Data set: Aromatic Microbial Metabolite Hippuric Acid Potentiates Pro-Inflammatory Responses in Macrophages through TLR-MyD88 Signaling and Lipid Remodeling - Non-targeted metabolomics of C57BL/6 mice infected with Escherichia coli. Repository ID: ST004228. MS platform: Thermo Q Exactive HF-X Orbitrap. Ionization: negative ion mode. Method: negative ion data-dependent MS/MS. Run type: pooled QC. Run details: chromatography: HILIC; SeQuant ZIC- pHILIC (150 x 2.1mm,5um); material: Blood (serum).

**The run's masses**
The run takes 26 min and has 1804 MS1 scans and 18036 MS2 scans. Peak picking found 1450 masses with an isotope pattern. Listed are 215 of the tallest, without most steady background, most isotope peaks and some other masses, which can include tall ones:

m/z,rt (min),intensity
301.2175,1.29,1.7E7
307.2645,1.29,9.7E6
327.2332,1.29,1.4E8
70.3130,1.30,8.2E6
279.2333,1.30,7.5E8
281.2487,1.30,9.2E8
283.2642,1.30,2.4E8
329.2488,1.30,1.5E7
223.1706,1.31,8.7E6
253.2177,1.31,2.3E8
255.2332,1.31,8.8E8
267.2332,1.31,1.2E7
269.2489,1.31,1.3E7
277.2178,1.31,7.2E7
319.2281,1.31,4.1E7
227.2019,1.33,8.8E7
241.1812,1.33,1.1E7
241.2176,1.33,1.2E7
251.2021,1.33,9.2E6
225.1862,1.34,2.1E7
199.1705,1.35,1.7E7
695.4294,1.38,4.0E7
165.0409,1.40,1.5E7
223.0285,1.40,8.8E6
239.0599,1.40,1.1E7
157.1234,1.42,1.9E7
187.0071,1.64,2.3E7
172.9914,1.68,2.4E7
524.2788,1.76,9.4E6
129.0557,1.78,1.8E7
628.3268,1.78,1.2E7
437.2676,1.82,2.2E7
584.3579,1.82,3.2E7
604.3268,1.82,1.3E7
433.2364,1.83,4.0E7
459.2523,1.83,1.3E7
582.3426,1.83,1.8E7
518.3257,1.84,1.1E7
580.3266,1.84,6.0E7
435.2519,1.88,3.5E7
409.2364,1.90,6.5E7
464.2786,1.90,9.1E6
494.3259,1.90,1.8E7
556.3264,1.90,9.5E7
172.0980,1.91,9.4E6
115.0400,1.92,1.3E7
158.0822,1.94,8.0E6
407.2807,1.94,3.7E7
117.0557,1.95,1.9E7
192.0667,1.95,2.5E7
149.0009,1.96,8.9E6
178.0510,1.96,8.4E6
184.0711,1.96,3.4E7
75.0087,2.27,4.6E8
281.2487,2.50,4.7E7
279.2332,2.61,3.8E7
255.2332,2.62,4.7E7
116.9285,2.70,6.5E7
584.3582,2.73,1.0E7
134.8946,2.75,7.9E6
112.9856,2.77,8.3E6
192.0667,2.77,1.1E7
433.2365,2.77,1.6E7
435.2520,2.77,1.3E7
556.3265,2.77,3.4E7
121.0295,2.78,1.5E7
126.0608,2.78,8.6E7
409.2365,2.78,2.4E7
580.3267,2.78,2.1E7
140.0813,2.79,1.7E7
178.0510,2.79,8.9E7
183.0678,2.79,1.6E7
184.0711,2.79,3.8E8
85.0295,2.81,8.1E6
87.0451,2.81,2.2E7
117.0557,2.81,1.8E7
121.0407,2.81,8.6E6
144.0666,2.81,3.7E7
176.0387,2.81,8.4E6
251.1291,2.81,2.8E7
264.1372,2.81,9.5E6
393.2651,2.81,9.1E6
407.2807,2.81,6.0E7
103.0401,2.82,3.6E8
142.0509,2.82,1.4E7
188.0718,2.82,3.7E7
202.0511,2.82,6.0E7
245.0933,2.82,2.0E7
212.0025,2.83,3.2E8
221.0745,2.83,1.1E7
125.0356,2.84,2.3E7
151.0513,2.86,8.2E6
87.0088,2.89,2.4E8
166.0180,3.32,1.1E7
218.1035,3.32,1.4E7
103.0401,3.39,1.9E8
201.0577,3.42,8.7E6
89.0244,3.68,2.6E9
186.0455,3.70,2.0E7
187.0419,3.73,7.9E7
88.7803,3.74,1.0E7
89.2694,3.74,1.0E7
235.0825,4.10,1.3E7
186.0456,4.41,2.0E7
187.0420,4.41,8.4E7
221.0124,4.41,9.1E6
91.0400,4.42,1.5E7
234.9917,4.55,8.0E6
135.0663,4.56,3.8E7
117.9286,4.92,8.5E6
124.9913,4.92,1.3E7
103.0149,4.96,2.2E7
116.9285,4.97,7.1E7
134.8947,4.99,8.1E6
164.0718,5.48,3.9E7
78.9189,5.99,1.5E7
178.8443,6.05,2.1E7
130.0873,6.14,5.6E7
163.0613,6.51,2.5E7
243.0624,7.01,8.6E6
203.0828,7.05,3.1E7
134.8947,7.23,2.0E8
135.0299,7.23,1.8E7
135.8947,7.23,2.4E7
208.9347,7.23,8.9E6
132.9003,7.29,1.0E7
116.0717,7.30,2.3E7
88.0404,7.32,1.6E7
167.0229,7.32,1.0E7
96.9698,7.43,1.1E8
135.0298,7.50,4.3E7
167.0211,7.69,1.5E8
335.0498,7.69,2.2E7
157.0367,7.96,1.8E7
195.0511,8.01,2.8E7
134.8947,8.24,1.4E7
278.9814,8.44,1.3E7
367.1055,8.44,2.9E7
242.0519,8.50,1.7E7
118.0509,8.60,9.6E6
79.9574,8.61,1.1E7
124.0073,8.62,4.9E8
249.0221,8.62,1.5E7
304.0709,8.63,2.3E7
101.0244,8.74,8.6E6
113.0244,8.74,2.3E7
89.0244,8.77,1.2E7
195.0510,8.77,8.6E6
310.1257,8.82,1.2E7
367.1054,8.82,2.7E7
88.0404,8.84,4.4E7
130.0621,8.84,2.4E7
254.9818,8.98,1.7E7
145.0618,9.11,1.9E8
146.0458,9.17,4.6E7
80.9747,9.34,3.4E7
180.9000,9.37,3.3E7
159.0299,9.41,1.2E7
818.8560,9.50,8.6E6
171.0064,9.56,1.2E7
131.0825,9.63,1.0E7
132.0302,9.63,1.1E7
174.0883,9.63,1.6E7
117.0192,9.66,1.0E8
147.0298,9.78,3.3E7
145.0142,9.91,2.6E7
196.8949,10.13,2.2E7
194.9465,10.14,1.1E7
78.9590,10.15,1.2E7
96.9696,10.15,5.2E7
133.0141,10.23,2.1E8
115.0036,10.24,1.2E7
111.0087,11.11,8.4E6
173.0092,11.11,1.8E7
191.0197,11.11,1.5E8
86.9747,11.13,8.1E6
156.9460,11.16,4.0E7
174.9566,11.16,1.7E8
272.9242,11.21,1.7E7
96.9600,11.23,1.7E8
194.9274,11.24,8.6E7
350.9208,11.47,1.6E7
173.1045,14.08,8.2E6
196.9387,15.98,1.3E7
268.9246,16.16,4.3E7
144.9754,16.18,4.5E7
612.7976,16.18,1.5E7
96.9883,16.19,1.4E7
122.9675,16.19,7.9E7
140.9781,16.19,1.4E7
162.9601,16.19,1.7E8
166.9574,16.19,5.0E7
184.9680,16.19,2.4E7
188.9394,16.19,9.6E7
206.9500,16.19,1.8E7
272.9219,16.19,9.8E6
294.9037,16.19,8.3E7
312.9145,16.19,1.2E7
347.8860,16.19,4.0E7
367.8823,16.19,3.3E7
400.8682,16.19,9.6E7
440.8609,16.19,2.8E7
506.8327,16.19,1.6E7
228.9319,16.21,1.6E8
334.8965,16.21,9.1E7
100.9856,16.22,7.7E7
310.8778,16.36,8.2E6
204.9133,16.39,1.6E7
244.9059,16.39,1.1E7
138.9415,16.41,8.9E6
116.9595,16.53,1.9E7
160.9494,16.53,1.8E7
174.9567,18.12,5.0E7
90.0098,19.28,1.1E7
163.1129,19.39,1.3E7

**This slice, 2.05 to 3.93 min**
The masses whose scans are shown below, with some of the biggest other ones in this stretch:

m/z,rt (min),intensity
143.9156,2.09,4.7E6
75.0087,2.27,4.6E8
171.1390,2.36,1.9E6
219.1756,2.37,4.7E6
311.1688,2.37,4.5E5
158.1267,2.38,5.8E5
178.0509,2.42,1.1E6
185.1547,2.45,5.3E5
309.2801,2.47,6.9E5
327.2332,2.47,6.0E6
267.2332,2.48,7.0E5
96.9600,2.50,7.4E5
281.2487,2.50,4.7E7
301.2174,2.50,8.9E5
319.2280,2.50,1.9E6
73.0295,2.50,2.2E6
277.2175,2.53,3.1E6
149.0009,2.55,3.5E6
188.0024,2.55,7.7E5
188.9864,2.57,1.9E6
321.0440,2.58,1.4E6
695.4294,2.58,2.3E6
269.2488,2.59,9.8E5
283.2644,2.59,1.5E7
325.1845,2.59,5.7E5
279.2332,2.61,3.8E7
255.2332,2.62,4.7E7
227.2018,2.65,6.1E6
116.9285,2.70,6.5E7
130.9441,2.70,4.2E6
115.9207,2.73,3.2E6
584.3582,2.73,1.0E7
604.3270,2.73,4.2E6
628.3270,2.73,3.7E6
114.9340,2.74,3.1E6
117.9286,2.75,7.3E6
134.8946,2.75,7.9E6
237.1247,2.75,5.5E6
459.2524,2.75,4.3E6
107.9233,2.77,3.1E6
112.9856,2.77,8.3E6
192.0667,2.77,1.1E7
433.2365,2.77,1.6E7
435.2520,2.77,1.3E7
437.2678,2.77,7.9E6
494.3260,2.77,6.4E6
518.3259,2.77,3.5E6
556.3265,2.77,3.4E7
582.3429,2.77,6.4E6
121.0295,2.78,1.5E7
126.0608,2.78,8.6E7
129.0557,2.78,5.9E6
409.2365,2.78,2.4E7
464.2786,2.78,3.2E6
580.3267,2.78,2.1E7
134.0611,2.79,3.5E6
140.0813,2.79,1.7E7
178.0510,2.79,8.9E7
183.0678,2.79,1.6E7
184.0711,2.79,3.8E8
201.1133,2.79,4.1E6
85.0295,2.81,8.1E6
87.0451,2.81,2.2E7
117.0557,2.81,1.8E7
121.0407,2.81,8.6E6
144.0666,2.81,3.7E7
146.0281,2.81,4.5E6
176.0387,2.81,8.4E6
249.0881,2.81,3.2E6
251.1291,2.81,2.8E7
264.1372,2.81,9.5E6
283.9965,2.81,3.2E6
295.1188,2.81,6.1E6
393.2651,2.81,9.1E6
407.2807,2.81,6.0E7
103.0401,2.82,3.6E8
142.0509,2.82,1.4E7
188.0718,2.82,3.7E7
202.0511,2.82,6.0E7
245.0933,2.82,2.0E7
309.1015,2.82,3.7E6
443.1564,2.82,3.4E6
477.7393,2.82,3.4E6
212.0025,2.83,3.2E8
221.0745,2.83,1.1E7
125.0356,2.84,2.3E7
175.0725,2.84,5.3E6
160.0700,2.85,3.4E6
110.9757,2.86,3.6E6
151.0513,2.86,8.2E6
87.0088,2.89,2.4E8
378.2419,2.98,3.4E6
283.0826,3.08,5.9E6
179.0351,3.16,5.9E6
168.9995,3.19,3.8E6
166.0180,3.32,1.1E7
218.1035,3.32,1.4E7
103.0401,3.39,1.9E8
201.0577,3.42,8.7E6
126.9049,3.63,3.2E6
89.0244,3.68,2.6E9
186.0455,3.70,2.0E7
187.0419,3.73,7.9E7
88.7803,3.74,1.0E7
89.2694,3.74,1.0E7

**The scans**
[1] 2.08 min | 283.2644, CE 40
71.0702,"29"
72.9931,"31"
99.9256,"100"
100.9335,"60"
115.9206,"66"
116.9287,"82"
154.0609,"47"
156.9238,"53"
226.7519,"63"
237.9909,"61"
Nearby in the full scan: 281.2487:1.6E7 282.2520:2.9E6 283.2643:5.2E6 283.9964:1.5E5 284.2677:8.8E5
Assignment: Ion formula probably C18H35O2-. This scan alone may not settle the call. Some main peaks are unassigned, so the spectrum may be mixed.

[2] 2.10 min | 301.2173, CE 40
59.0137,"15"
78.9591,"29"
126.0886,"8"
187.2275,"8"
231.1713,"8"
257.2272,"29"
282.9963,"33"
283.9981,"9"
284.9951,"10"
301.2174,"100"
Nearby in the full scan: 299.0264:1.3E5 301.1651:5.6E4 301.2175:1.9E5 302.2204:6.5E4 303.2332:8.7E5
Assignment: Fragment formulas: 257.2272 C19H29-, 59.0137 C2H3O2-. The ion is C20H29O2-.

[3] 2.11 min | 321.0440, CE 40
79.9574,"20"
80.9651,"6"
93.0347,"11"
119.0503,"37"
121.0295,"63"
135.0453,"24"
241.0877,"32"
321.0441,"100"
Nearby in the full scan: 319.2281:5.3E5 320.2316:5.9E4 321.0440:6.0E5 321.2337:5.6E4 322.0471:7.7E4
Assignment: Fragments: 241.0877 C15H13O3-, 135.0453 C8H7O2-, 121.0295 C7H5O2-, 119.0503 C8H7O-, 93.0347 C6H5O-, 80.9651 HO3S-. [M-H]- of C15H14O6S; a weak lead is O=S(=O)(O)Oc1ccc(C2COc3cc(O)ccc3C2)cc1 or something close to it. Confidence 0.52.
Structure candidates for C15H14O6S [M-H]-, most likely first: O=S(=O)(O)Oc1ccc(C2COc3cc(O)ccc3C2)cc1 29%; O=S(=O)(O)Oc1ccc(C2CCc3ccc(O)cc3O2)cc1 (in silico) 3%; other 68%

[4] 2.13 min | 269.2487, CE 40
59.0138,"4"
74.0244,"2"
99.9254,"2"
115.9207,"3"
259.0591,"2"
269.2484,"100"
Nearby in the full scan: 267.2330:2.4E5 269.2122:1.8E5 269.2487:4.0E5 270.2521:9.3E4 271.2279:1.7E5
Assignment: Ion formula probably C17H33O2-.

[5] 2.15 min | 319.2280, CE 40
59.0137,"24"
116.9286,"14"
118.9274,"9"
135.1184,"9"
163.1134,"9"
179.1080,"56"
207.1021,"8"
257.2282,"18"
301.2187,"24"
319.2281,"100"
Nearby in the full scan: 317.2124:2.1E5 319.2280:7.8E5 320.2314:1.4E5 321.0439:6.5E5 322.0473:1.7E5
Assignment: A weak lead: FA 20:4;O, C20H32O3, [M-H]-. Confidence 0.65.

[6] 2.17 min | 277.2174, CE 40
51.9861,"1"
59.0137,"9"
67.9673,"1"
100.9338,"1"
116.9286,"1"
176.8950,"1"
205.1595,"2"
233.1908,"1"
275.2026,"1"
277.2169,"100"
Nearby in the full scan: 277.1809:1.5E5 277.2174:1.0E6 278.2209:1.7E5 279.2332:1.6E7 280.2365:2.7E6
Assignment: Fragment formulas: 233.1908 C16H25O-, 205.1595 C14H21O-, 59.0137 C2H3O2-. Likely formula C18H30O2 ([M-H]-, ion C18H29O2-). Confidence 0.96.

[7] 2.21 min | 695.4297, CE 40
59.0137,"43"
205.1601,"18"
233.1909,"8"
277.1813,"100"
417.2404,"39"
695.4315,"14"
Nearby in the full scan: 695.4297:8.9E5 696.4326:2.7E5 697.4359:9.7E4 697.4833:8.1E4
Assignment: Level 2: Antioxidant 697 | C40H60N2O8 | [M-H]- | CC(C)(C)c1cc(CCC(=O)OCCNC(=O)C(=O)NCCOC(=O)CCc2cc(C(C)(C)C)c(O)c(C(C)(C)C)c2)cc(C(C)(C)C)c1O

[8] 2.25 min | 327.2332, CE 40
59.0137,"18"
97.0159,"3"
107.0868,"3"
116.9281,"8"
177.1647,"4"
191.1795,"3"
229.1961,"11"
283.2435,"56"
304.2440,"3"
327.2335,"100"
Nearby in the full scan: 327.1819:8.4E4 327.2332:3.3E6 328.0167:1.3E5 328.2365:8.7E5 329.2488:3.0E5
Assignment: Fragments: 283.2435 C21H31-, 59.0137 C2H3O2-. The ion is C22H31O2-. May be an in-source fragment. Confidence 1.00.

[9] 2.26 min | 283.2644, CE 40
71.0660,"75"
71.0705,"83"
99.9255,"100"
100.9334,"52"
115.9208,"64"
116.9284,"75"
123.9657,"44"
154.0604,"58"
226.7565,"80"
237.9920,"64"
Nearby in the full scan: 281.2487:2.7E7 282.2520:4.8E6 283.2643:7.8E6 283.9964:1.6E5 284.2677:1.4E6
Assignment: Ion formula probably C18H35O2-. May be an in-source fragment. Some main peaks are unassigned, so the spectrum may be mixed.

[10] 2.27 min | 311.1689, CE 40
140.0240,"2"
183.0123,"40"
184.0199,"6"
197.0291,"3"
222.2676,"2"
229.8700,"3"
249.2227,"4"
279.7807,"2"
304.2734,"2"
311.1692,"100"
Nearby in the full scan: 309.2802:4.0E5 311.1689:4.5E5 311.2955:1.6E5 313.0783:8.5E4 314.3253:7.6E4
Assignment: Likely formula C17H28O3S ([M-H]-, ion C17H27O3S-). Confidence 0.93. Likely class: Benzene and substituted derivatives. This scan alone may not settle the call.
Structure candidates for C17H28O3S [M-H]-, most likely first: 4-undecan-3-ylbenzenesulfonic acid, CCCCCCCCC(CC)c1ccc(S(=O)(=O)O)cc1 12%; 4-undecan-6-ylbenzenesulfonic acid, CCCCCC(CCCCC)c1ccc(S(=O)(=O)O)cc1 10%; C11-LAS, CCCCCCC(CCCC)c1ccc(S(=O)(=O)O)cc1 6%; 4-undecan-2-ylbenzenesulfonic acid, CCCCCCCCCC(C)c1ccc(S(=O)(=O)O)cc1 6%; other 66%

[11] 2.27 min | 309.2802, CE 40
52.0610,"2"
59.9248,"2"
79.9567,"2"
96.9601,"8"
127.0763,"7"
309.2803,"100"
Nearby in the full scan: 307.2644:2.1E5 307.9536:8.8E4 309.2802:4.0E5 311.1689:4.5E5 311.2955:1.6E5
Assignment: Likely formula C20H38O2 ([M-H]-, ion C20H37O2-).

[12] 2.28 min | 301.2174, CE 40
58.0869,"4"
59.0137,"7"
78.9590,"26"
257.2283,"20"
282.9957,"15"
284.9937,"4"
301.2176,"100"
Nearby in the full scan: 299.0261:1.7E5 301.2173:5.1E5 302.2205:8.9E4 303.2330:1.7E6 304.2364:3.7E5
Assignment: Elutes with scan 5, and together they fit one molecule, C20H32O3, as [M-H]- there and [M-H-H2O]- here. That would make the ion C20H29O2-.

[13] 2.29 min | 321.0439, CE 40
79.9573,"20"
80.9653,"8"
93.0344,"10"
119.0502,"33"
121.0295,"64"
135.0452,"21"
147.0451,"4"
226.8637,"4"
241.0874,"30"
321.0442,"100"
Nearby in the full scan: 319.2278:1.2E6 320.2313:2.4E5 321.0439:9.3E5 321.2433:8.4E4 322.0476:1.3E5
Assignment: Peaks explained: 241.0874 C15H13O3-, 135.0452 C8H7O2-, 121.0295 C7H5O2-, 119.0502 C8H7O-. [M-H]- of C15H14O6S; a weak lead is O=S(=O)(O)Oc1ccc(C2COc3cc(O)ccc3C2)cc1 or something close to it. Confidence 0.52.
Structure candidates for C15H14O6S [M-H]-, most likely first: O=S(=O)(O)Oc1ccc(C2COc3cc(O)ccc3C2)cc1 29%; O=S(=O)(O)Oc1ccc(C2CCc3ccc(O)cc3O2)cc1 (in silico) 3%; other 68%

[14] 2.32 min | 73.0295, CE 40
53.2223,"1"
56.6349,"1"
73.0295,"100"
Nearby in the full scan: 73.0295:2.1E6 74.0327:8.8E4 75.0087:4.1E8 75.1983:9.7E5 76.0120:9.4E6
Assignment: Ion formula probably C3H5O2-. This scan alone may not settle the call.

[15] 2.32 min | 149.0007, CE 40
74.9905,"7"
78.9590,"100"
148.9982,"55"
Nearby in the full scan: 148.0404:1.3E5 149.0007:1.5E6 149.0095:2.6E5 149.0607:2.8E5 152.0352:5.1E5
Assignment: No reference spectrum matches. Ranked ion formulas (unconfirmed): C5H6ClO3- 0.17.

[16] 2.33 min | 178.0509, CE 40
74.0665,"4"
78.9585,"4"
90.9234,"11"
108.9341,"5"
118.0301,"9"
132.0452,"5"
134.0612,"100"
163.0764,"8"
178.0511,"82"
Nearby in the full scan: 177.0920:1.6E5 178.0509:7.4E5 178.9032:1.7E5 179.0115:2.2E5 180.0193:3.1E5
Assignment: Fragments: 134.0612 C8H8NO-, 132.0452 C8H6NO-, 118.0301 C7H4NO-. Likely formula C9H9NO3 ([M-H]-, ion C9H8NO3-). Confidence 0.99.
Structure candidates for C9H9NO3 [M-H]-, most likely first: Hippuric acid, O=C(O)CNC(=O)c1ccccc1 19%; [CH-]=[NH+]C1=CC2OC2(C=CC(=O)O)C1 10%; 3,4-dihydro-2H-1,4-benzoxazine-2-carboxylic acid, O=C(O)C1CNc2ccccc2O1 5%; 4-Acetamidobenzoic acid, CC(=O)Nc1ccc(C(=O)O)cc1 3%; other 63%

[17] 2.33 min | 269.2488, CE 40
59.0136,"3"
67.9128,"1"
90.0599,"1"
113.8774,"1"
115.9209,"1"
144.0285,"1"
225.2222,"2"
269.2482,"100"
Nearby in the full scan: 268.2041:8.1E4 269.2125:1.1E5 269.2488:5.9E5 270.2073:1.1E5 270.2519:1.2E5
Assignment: Assigned product ions: 225.2222 C15H29O-, 59.0136 C2H3O2-. Ion formula probably C17H33O2-.

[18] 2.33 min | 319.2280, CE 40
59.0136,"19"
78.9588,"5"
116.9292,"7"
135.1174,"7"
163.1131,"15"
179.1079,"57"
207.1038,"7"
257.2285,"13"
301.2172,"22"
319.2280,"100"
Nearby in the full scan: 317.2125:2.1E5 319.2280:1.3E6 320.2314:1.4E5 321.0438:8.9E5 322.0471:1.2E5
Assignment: Neutral losses: H2O (water) to 301.2172. C20H32O3, [M-H]-: FA 20:4;O or an isomer (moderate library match). Only the carbons, unsaturation and extra oxygens of the chain are known.

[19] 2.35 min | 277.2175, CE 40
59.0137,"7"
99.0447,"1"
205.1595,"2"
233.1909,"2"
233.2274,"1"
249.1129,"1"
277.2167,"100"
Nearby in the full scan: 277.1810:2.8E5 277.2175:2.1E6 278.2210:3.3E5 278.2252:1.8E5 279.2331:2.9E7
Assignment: Peaks explained: 233.2274 C17H29-, 233.1909 C16H25O-, 205.1595 C14H21O-, 99.0447 C5H7O2-, 59.0137 C2H3O2-. Likely formula C18H30O2 ([M-H]-, ion C18H29O2-). Confidence 0.97.

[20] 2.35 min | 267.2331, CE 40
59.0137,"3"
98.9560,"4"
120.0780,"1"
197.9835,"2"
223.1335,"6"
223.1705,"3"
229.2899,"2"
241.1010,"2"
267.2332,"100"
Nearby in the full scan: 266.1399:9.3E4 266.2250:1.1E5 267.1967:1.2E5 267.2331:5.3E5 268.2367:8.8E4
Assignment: Fragment formulas: 223.1705 C14H23O2-, 59.0137 C2H3O2-. Ion formula probably C17H31O2-.

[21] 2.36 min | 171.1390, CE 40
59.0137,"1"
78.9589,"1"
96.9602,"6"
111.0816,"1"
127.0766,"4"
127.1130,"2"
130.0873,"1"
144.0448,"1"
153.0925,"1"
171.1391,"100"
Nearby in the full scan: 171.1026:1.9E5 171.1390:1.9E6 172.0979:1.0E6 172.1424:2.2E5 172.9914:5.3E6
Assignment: Assigned ions: 127.1130 C8H15O-, 127.0766 C7H11O2-, 111.0816 C7H11O-, 59.0137 C2H3O2-. Likely formula C10H20O2 ([M-H]-, ion C10H19O2-).

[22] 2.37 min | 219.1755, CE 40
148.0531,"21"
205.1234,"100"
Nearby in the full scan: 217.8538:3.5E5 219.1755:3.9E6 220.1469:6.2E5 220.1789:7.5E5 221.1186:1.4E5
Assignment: Ion formula probably C15H23O-. Some main peaks are unassigned, so the spectrum may be mixed.

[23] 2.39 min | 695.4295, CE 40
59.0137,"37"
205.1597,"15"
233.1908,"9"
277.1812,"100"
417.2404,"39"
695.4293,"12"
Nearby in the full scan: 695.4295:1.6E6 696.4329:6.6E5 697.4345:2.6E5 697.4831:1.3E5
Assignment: Assigned ions: 417.2404 C23H33N2O5-, 277.1812 C17H25O3-. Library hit: Antioxidant 697; C40H60N2O8; [M-H]-; CC(C)(C)c1cc(CCC(=O)OCCNC(=O)C(=O)NCCOC(=O)CCc2cc(C(C)(C)C)c(O)c(C(C)(C)C)c2)cc(C(C)(C)C)c1O.

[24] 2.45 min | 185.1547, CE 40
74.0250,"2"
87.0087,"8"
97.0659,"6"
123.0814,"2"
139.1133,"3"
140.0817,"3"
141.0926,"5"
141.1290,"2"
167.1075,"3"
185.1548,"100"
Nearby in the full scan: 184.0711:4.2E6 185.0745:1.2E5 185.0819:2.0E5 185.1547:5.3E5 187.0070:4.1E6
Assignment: Peaks explained: 141.0926 C8H13O2-, 139.1133 C9H15O-, 97.0659 C6H9O-. Likely formula C11H22O2 ([M-H]-, ion C11H21O2-). Confidence 0.94.

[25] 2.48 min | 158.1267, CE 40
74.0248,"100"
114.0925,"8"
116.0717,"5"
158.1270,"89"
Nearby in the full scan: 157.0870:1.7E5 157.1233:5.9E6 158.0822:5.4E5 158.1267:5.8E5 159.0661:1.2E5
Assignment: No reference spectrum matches. No confident formula.

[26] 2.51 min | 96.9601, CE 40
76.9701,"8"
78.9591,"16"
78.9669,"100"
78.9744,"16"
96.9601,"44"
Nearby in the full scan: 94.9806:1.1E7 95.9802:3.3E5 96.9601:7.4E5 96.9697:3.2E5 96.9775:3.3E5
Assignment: Reads as inorganic or metal-containing ion. Confidence 0.80.

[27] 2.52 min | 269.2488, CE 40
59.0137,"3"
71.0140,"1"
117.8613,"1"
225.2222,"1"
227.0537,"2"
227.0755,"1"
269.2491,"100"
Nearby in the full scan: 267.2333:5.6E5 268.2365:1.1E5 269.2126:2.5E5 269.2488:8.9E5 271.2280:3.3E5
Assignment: Assigned product ions: 225.2222 C15H29O-, 71.0140 C3H3O2-, 59.0137 C2H3O2-. Ion formula probably C17H33O2-. Confidence 0.90.

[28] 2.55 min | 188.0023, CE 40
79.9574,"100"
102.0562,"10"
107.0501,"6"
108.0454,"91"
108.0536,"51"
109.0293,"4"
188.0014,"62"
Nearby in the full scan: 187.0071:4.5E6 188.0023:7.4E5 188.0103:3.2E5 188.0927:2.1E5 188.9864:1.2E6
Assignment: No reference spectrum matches. No confident formula. Neutral losses: SO3 to 108.0454.

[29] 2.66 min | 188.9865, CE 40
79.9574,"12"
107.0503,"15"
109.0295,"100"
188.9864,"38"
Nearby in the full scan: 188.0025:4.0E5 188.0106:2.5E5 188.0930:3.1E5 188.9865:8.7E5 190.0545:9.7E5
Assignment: Likely formula C6H6O5S ([M-H]-, ion C6H5O5S-). Confidence 1.00.
Structure candidates for C6H6O5S [M-H]-, most likely first: Pyrocatechol sulfate, O=S(=O)(O)Oc1ccccc1O 27%; Quinol sulfate, O=S(=O)(O)Oc1ccc(O)cc1 5%; 2,6-dioxocyclohex-3-ene-1-sulfonic acid, O=C1C=CCC(=O)C1S(=O)(=O)O 3%; other 65%

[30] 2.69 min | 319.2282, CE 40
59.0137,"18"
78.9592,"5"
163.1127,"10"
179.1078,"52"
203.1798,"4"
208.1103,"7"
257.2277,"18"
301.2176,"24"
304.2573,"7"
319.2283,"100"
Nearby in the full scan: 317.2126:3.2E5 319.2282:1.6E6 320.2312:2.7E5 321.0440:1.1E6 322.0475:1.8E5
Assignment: The precursor loses H2O (water) to 301.2176. [M-H]- of FA 20:4;O, C20H32O3; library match, given at the level the spectrum supports. The places of the oxygens and of any double bond are not determined.

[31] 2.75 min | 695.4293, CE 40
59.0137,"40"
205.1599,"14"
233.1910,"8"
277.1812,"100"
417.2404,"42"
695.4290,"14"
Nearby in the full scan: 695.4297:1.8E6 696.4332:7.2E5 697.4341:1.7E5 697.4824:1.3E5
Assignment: Peaks explained: 417.2404 C23H33N2O5-, 277.1812 C17H25O3-. C40H60N2O8, seen as [M-H]-. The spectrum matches Antioxidant 697, C(Cc1cc(C(C)(C)C)c(O)c(C(C)(C)C)c1)C(=O)OCCNC(=O)C(=O)NCCOC(=O)CCc1cc(C(C)(C)C)c(O)c(C(C)(C)C)c1 (MSI level 2).

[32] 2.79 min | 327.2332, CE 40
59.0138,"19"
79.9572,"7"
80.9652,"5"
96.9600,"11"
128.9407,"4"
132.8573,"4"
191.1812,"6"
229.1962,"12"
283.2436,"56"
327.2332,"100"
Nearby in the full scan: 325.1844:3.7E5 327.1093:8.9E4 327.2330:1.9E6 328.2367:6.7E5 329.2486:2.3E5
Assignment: Assigned ions: 283.2436 C21H31-, 229.1962 C17H25-, 191.1812 C14H23-, 59.0138 C2H3O2-. The ion is C22H31O2-. May be an in-source fragment. Confidence 1.00.

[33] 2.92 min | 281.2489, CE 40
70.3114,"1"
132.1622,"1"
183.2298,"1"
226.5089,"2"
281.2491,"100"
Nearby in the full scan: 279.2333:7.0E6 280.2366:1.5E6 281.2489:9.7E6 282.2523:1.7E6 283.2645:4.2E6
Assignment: Ion formula probably C18H33O2-. This scan alone may not settle the call.

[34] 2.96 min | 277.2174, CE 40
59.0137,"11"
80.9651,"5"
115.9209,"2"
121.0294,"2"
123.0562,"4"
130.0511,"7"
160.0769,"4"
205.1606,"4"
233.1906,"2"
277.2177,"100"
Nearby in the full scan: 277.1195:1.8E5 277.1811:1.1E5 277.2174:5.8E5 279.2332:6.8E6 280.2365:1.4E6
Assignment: Assigned ions: 233.1906 C16H25O-, 205.1606 C14H21O-, 121.0294 C7H5O2-, 59.0137 C2H3O2-. Likely formula C18H30O2 ([M-H]-, ion C18H29O2-).

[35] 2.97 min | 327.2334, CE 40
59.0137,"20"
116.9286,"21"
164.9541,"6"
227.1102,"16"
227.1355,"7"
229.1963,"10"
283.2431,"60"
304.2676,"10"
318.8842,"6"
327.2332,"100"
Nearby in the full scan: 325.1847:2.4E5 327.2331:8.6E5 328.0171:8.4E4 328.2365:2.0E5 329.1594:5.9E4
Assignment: The ion is C22H31O2-. May be an in-source fragment. Confidence 0.97.

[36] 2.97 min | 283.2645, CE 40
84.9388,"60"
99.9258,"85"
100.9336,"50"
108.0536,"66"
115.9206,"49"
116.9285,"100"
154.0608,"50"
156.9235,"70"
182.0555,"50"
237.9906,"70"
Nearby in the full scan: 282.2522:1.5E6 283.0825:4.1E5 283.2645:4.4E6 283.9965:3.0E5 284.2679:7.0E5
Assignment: Ion formula probably C18H35O2-. This scan alone may not settle the call. Some main peaks are unassigned, so the spectrum may be mixed.

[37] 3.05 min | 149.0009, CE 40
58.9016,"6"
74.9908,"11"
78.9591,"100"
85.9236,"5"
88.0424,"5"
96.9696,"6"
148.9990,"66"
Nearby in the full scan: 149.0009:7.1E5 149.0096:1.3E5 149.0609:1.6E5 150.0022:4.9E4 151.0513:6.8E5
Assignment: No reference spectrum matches. Ranked ion formulas (unconfirmed): C4H6O4P- 0.18.

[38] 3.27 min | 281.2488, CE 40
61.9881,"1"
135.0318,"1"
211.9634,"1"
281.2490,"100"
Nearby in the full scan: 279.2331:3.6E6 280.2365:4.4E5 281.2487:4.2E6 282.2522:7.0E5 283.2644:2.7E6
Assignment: Ion formula probably C18H33O2-.

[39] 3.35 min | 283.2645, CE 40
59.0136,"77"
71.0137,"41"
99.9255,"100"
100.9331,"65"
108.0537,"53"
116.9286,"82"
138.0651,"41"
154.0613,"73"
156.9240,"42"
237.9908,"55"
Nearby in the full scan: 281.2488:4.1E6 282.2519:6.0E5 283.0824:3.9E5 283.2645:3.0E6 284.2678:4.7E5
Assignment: Ion formula probably C18H35O2-. This scan alone may not settle the call. Some main peaks are unassigned, so the spectrum may be mixed.

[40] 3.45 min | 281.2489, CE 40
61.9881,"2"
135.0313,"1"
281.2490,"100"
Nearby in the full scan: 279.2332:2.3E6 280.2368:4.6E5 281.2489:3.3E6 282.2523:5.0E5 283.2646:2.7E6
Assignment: The ion is C18H33O2-.

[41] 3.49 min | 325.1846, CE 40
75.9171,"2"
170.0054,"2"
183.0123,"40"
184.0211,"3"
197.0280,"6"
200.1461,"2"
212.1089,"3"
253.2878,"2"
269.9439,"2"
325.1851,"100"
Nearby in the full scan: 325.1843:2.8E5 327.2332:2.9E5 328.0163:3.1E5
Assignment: Likely formula C18H30O3S ([M-H]-, ion C18H29O3S-). The call may need more than this one scan. Confidence 0.70.
Structure candidates for C18H30O3S [M-H]-, most likely first: 4-dodecan-2-ylbenzenesulfonic acid, CCCCCCCCCCC(C)c1ccc(S(=O)(=O)O)cc1 13%; 4-dodecan-3-ylbenzenesulfonic acid, CCCCCCCCCC(CC)c1ccc(S(=O)(=O)O)cc1 9%; 4-dodecan-4-ylbenzenesulfonic acid, CCCCCCCCC(CCC)c1ccc(S(=O)(=O)O)cc1 4%; other 74%

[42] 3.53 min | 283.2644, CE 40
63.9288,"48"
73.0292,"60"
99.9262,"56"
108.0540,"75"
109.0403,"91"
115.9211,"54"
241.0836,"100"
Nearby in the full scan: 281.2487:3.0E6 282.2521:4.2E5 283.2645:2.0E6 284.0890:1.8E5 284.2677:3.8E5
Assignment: Ion formula probably C18H35O2-. Some main peaks are unassigned, so the spectrum may be mixed.

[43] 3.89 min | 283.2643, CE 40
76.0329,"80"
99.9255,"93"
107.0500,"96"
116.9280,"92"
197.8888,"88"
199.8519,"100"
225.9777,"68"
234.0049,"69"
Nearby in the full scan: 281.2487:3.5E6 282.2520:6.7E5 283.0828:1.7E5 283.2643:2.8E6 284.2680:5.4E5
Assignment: Ion formula probably C18H35O2-. Some main peaks are unassigned, so the spectrum may be mixed.

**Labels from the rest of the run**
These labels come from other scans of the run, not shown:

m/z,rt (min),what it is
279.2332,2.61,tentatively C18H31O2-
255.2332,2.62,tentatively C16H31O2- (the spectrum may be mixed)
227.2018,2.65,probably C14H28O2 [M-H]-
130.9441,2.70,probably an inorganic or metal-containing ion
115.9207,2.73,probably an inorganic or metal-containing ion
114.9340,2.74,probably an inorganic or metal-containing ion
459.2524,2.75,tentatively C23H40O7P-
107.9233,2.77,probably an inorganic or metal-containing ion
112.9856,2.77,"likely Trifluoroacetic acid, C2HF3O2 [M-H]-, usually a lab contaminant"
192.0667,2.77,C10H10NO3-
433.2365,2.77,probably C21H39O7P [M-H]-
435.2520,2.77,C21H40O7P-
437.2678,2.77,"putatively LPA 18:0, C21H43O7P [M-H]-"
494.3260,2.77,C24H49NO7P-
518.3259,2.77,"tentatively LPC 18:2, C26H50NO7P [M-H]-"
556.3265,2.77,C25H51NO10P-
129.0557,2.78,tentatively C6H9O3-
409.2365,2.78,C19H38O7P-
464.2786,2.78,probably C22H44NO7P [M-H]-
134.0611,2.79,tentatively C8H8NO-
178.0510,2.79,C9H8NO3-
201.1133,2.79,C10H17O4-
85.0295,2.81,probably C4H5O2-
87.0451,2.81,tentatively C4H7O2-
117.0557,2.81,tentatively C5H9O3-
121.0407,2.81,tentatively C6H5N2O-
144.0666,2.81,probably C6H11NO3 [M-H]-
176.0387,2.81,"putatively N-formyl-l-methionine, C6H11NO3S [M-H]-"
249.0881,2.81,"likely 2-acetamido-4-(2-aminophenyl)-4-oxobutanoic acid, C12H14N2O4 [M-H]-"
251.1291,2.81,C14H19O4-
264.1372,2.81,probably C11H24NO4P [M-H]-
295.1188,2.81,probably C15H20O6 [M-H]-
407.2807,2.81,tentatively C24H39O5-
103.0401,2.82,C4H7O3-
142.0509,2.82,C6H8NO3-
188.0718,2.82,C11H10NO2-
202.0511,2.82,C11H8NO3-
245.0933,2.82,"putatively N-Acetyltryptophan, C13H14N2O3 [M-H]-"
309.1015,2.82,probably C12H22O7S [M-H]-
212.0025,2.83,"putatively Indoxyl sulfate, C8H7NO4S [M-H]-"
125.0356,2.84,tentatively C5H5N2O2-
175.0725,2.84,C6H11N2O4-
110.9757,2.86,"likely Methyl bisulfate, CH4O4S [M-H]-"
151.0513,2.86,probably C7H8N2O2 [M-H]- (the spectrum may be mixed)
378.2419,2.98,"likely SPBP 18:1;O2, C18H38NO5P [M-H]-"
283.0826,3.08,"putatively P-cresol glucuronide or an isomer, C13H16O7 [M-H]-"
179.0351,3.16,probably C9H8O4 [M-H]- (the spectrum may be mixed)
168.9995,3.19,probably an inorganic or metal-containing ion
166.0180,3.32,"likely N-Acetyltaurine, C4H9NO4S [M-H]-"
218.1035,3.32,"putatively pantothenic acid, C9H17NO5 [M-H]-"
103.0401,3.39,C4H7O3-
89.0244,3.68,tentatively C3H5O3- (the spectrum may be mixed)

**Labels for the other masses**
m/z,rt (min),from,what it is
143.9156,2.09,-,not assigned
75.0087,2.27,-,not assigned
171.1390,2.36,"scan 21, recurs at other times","probably C10H20O2 [M-H]- (perhaps background, or a peak's tail)"
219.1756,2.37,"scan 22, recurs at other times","tentatively C15H23O- (the spectrum may be mixed) (perhaps background, or a peak's tail)"
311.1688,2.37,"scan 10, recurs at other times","probably C17H28O3S [M-H]- (perhaps background, or a peak's tail)"
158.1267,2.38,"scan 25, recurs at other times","not assigned (perhaps background, or a peak's tail)"
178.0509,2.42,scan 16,probably C9H9NO3 [M-H]-
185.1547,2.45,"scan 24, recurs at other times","probably C11H22O2 [M-H]- (perhaps background, or a peak's tail)"
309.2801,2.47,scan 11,probably C20H38O2 [M-H]-
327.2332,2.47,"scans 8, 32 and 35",C22H31O2-
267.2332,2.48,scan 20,tentatively C17H31O2-
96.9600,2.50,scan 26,probably an inorganic or metal-containing ion
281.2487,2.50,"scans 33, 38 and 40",tentatively C18H33O2-
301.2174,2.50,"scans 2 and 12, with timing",probably [M-H-H2O]- of the molecule that gives 319.2280 (putatively FA 20:4;O)
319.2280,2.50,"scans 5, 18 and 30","putatively FA 20:4;O, C20H32O3 [M-H]-"
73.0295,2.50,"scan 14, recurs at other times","tentatively C3H5O2- (perhaps background, or a peak's tail)"
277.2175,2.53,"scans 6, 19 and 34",probably C18H30O2 [M-H]-
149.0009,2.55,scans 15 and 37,not assigned
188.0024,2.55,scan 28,not assigned
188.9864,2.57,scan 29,probably C6H6O5S [M-H]-
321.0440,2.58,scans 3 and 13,"tentatively O=S(=O)(O)Oc1ccc(C2COc3cc(O)ccc3C2)cc1 or an isomer, C15H14O6S [M-H]-"
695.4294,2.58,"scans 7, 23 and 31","putatively Antioxidant 697, C40H60N2O8 [M-H]-, usually a lab contaminant"
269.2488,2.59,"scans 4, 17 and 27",tentatively C17H33O2-
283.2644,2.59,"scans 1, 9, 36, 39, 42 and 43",tentatively C18H35O2- (the spectrum may be mixed)
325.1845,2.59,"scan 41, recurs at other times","probably C18H30O3S [M-H]- (perhaps background, or a peak's tail)"
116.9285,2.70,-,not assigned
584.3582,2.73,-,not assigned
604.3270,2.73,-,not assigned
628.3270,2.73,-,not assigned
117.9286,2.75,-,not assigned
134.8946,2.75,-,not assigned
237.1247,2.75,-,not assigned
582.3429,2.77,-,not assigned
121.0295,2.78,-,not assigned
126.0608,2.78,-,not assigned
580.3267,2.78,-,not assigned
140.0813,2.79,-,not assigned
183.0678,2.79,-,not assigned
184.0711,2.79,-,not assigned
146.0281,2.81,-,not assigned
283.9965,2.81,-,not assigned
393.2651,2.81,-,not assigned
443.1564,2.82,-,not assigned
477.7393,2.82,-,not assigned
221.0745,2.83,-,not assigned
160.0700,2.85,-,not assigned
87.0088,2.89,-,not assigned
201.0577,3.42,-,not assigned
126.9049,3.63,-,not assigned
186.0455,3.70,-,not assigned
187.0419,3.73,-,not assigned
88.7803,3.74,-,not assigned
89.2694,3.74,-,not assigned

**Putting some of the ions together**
- At 2.50 min, 2 masses probably come from one molecule, putatively FA 20:4;O (C20H32O3): 319.2280 [M-H]- and 301.2174 [M-H-H2O]-.